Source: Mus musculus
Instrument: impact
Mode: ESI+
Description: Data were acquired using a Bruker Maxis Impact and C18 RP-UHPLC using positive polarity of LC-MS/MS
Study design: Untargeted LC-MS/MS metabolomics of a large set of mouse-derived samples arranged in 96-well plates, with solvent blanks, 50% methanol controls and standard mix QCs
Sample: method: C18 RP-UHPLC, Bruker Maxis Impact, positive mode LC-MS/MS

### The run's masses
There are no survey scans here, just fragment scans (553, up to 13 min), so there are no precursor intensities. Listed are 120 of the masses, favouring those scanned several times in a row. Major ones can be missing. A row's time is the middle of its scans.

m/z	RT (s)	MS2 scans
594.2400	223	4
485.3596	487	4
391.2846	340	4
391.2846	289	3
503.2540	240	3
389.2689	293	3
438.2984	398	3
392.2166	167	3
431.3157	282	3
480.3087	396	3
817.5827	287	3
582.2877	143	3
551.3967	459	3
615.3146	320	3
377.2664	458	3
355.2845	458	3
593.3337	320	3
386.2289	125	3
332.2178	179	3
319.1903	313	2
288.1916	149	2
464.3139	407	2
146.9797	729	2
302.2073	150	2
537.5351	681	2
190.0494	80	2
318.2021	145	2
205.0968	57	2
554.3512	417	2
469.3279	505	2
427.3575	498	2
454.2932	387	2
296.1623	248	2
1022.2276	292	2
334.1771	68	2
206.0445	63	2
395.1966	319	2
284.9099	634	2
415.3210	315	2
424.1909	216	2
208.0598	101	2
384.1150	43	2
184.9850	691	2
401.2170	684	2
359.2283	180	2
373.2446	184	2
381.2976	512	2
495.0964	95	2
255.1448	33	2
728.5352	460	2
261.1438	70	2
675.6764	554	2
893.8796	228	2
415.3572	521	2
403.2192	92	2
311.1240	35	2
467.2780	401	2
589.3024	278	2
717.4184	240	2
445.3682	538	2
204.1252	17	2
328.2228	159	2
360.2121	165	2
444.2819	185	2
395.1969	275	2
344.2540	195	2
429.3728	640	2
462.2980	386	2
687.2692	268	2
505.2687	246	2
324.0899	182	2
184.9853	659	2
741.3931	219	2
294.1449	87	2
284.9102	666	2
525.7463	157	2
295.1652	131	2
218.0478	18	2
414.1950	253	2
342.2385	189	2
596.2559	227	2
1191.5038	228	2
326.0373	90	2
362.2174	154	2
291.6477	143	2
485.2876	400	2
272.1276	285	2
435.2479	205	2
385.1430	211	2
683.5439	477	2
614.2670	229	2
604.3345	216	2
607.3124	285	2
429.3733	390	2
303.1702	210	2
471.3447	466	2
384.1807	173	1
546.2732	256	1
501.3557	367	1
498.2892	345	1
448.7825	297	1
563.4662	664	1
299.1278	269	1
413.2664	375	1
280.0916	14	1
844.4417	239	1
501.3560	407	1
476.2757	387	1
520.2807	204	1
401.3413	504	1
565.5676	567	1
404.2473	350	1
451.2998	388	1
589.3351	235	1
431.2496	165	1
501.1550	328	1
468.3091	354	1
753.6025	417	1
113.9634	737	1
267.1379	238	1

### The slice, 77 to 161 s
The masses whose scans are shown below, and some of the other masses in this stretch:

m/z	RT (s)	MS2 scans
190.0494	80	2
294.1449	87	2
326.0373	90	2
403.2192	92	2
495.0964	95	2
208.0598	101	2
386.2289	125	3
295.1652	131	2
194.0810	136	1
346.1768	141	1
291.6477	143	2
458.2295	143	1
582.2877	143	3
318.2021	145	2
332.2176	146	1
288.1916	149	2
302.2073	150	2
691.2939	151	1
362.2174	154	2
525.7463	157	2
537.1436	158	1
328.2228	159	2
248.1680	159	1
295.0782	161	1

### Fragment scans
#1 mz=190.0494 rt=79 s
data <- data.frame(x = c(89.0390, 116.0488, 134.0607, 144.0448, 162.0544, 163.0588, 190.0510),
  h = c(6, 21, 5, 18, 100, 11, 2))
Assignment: Level 2: Kynurenic acid | C10H7NO3 | [M+H]+ | O=C(O)c1cc(=O)c2ccccc2[nH]1. Compound class: Organoheterocyclic compounds > Quinolines and derivatives.

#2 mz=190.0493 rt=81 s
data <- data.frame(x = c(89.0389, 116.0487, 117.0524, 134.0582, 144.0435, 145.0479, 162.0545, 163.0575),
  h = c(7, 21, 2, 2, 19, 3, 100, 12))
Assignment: Assigned product ions: 162.0545 C9H8NO2+, 144.0435 C9H6NO+, 116.0487 C8H6N+, 89.0389 C7H5+. Neutral formula C10H7NO3 ([M+H]+); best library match Kynurenic acid, SMILES [nH]1c(C(=O)O)cc(=O)c2ccccc12. Could also be 1-oxo-1,2-dihydroisoquinoline-3-carboxylic acid (O=C(O)c1cc2ccccc2c(=O)[nH]1). Belongs to Quinolines and derivatives.

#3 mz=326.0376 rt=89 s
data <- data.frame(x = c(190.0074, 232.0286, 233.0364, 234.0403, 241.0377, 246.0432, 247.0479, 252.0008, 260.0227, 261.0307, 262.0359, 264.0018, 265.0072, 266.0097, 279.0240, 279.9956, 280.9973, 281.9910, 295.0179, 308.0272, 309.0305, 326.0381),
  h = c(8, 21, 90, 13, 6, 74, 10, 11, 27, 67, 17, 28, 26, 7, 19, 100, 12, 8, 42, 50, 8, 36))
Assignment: Mass differences fit H2O to 308.0272, C2H6O to 279.9956. Likely Urothion, CSc1c(C(O)CO)sc2nc3nc(N)[nH]c(=O)c3nc12 (C11H11N5O3S2, [M+H]+). Confidence 0.78.
Ranked candidates for C11H11N5O3S2 [M+H]+:
Urothion, CSc1c(C(O)CO)sc2nc3nc(N)[nH]c(=O)c3nc12 0.78
something else 0.22

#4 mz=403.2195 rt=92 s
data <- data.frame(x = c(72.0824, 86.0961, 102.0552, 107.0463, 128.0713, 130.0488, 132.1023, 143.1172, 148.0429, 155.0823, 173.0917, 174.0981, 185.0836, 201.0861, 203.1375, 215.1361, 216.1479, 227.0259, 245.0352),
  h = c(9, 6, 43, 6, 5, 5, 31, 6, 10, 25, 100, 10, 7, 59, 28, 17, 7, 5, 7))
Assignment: Assigned ions: 201.0861 C8H13N2O4+, 173.0917 C7H13N2O3+, 102.0552 C4H8NO2+. Likely formula C17H30N4O7 ([M+H]+, ion C17H31N4O7+). Confidence 0.97. Class: Polypeptides.

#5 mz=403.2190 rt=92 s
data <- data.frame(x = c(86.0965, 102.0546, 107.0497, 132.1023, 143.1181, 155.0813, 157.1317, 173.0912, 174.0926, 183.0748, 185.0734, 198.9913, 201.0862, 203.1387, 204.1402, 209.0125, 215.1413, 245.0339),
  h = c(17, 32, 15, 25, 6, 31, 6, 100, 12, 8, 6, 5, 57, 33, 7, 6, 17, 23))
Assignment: Fragment formulas: 201.0862 C8H13N2O4+, 173.0912 C7H13N2O3+. Likely formula C17H30N4O7 ([M+H]+, ion C17H31N4O7+). Confidence 0.97.

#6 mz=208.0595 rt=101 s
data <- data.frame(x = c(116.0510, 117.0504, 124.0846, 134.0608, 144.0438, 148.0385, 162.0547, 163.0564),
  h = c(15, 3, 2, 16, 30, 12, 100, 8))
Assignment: Likely formula C10H9NO4 ([M+H]+, ion C10H10NO4+). Confidence 1.00. Class: Indoles and derivatives.
Ranked candidates for C10H9NO4 [M+H]+:
2-(7-hydroxy-2-oxo-1,3-dihydroindol-3-yl)acetic acid, O=C(O)CC1C(=O)Nc2c(O)cccc21 0.14
2-(6-hydroxy-2-oxo-1,3-dihydroindol-3-yl)acetic acid, O=C(O)CC1C(=O)Nc2cc(O)ccc21 0.05
2-(5-hydroxy-2-oxo-1,3-dihydroindol-3-yl)acetic acid, O=C(O)CC1C(=O)Nc2ccc(O)cc21 (in silico) 0.03
something else 0.78

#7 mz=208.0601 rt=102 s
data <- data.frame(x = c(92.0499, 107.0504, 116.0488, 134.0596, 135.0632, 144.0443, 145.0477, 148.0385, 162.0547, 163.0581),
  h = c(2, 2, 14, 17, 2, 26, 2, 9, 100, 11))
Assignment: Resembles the [M+H]+ spectrum of 2-oxo-1,2,3,4-tetrahydroquinoline-4-carboxylic acid (O=C1CC(C(=O)O)c2ccccc2N1, m/z 192.0655); the precursor differs by +O. (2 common, 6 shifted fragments) Formula C10H9NO4, [M+H]+. Suggests an extra oxygen (hydroxylated or oxidized form). The scaffold is a hypothesis.

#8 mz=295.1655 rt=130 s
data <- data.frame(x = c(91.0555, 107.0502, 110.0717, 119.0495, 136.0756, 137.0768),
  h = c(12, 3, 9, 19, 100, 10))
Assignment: Assigned ions: 136.0756 C8H10NO+, 119.0495 C8H7O+. H-Tyr-Leu-OH, CC(C)CC(NC(=O)C(N)Cc1ccc(O)cc1)C(=O)O or a close isomer (C15H22N2O4, [M+H]+). Confidence 0.95. Class: Carboxylic acids and derivatives.
Ranked candidates for C15H22N2O4 [M+H]+:
H-Tyr-Leu-OH, CC(C)CC(NC(=O)C(N)Cc1ccc(O)cc1)C(=O)O 0.40
H-Tyr-Ile-OH, CCC(C)C(NC(=O)C(N)Cc1ccc(O)cc1)C(=O)O 0.09
something else 0.51

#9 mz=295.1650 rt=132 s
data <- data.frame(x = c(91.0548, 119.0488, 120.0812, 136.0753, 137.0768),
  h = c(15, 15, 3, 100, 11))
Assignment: H-Tyr-Leu-OH, CC(C)CC(NC(=O)C(N)Cc1ccc(O)cc1)C(=O)O or a close isomer (C15H22N2O4, [M+H]+). Confidence 0.95. Class: Carboxylic acids and derivatives.
Ranked candidates for C15H22N2O4 [M+H]+:
H-Tyr-Leu-OH, CC(C)CC(NC(=O)C(N)Cc1ccc(O)cc1)C(=O)O 0.41
H-Tyr-Ile-OH, CCC(C)C(NC(=O)C(N)Cc1ccc(O)cc1)C(=O)O 0.09
something else 0.50

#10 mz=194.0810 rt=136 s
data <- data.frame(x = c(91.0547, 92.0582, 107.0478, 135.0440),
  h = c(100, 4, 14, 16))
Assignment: Assigned product ions: 135.0440 C8H7O2+, 91.0547 C7H7+. The ion is C10H12NO3+. Confidence 1.00.

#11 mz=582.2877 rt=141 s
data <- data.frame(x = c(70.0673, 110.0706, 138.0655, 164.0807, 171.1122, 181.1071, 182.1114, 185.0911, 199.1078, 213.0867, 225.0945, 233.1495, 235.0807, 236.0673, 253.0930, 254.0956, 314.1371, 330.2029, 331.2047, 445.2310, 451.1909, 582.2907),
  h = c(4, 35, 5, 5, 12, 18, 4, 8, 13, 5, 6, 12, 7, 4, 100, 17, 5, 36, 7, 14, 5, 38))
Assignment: Fragments: 253.0930 C10H13N4O4+, 110.0706 C5H8N3+. Likely formula C25H39N7O9 ([M+H]+, ion C25H40N7O9+). Confidence 0.99. Class: Polypeptides.

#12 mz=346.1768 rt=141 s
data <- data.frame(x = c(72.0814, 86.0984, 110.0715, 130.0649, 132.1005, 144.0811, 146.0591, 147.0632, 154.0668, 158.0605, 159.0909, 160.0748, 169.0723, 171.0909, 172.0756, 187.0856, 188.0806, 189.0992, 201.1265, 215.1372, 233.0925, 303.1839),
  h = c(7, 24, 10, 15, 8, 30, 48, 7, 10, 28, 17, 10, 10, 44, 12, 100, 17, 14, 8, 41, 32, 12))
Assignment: Likely formula C18H23N3O4 ([M+H]+, ion C18H24N3O4+). This scan alone may not settle the call. Confidence 0.71.

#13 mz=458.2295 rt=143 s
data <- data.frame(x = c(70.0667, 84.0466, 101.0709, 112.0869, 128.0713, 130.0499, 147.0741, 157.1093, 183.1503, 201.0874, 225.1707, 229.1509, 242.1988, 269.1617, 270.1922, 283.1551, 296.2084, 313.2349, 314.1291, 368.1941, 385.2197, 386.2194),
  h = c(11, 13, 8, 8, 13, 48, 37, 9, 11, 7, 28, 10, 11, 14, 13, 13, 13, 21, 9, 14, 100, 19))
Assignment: Small ions: 130.0499 C5H8NO3+, 112.0869 C5H10N3+, 101.0709 C4H9N2O+.

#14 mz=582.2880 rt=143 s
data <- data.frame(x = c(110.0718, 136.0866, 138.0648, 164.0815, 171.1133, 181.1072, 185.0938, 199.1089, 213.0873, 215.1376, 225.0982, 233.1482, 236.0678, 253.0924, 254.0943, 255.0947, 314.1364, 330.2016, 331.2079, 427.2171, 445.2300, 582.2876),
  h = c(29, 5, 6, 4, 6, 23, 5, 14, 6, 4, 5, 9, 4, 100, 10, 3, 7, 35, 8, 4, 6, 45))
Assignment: Likely formula C25H39N7O9 ([M+H]+, ion C25H40N7O9+). Confidence 0.98. Class: Polypeptides.

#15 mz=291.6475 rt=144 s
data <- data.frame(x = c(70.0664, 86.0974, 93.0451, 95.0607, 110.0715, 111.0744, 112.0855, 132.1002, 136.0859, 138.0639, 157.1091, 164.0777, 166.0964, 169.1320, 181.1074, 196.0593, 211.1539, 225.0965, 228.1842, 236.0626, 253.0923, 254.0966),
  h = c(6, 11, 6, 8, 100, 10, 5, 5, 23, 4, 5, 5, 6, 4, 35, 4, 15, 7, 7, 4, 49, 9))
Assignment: Unassigned.

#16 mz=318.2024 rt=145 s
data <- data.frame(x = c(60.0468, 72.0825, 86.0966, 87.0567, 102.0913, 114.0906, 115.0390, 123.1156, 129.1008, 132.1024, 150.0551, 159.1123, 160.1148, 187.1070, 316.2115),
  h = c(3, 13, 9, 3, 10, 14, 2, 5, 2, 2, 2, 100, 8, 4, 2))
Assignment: Peaks explained: 159.1123 C7H15N2O2+, 114.0906 C6H12NO+, 102.0913 C5H12NO+. Likely formula C14H27N3O5 ([M+H]+, ion C14H28N3O5+). Confidence 0.97.
Ranked candidates for C14H27N3O5 [M+H]+:
Ser-Val-Leu, CC(C)CC(NC(=O)C(NC(=O)C(N)CO)C(C)C)C(=O)O 0.15
Ser-Val-Ile, CCC(C)C(NC(=O)C(NC(=O)C(N)CO)C(C)C)C(=O)O 0.12
something else 0.73

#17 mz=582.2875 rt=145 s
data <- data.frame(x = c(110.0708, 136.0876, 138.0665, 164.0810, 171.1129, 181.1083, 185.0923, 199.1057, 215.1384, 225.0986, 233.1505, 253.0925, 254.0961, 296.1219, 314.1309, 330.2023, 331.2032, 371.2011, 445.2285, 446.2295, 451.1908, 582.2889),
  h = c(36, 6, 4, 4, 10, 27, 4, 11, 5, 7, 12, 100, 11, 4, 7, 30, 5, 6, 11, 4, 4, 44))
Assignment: Likely formula C25H39N7O9 ([M+H]+, ion C25H40N7O9+). Confidence 0.98. Class: Polypeptides.

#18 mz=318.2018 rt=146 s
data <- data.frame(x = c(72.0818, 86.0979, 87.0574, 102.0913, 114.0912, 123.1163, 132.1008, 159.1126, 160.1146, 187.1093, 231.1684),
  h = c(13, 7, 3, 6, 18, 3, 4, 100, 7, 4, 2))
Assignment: Likely formula C14H27N3O5 ([M+H]+, ion C14H28N3O5+). Confidence 0.99. Class: Carboxylic acids and derivatives.
Ranked candidates for C14H27N3O5 [M+H]+:
Ser-Val-Leu, CC(C)CC(NC(=O)C(NC(=O)C(N)CO)C(C)C)C(=O)O 0.14
Ser-Val-Ile, CCC(C)C(NC(=O)C(NC(=O)C(N)CO)C(C)C)C(=O)O 0.07
something else 0.79

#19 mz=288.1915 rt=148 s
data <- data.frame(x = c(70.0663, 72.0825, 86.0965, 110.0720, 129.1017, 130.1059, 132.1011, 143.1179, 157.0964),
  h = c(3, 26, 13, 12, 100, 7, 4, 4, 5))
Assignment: Peaks explained: 129.1017 C6H13N2O+, 86.0965 C5H12N+. Likely formula C13H25N3O4 ([M+H]+, ion C13H26N3O4+). Confidence 0.99. Class: Carboxylic acids and derivatives.
Ranked candidates for C13H25N3O4 [M+H]+:
Gly-Val-Leu, CC(C)CC(NC(=O)C(NC(=O)CN)C(C)C)C(=O)O 0.32
Gly-Val-Ile, CCC(C)C(NC(=O)C(NC(=O)CN)C(C)C)C(=O)O 0.07
something else 0.61

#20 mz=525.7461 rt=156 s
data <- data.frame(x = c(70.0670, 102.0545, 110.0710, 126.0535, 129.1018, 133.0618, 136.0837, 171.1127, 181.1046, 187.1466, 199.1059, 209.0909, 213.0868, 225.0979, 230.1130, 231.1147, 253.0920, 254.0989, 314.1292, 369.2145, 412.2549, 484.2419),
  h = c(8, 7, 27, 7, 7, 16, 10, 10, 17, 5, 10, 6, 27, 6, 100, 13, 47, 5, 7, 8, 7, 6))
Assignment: Small ions: 171.1127 C8H15N2O2+, 110.0710 C5H8N3+, 102.0545 C4H8NO2+.

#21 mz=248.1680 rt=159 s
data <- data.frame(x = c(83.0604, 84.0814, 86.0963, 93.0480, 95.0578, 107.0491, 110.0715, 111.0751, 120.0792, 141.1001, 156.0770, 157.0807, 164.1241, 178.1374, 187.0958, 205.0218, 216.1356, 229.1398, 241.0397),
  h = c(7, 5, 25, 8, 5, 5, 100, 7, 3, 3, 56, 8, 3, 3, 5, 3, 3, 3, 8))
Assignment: Small ions: 86.0963 C5H12N+.

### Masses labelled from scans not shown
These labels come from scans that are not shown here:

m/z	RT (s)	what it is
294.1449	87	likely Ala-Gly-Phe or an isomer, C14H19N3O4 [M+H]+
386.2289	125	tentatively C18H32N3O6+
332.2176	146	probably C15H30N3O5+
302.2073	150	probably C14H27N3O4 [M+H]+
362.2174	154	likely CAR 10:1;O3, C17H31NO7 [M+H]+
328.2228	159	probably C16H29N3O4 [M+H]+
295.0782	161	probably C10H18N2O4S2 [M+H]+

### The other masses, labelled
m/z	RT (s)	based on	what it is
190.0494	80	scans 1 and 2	putatively Kynurenic acid, C10H7NO3 [M+H]+
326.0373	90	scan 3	likely Urothion, C11H11N5O3S2 [M+H]+
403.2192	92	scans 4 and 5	probably C17H30N4O7 [M+H]+
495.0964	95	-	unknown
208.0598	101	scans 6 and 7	probably C10H9NO4 [M+H]+
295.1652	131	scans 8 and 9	H-Tyr-Leu-OH or an isomer, C15H22N2O4 [M+H]+
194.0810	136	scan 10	C10H12NO3+
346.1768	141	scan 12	probably C18H23N3O4 [M+H]+
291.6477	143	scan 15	unknown
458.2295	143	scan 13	unknown
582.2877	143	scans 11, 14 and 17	probably C25H39N7O9 [M+H]+
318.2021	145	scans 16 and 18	probably C14H27N3O5 [M+H]+
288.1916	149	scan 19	probably C13H25N3O4 [M+H]+
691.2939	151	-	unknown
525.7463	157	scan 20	unknown
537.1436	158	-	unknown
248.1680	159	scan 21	unknown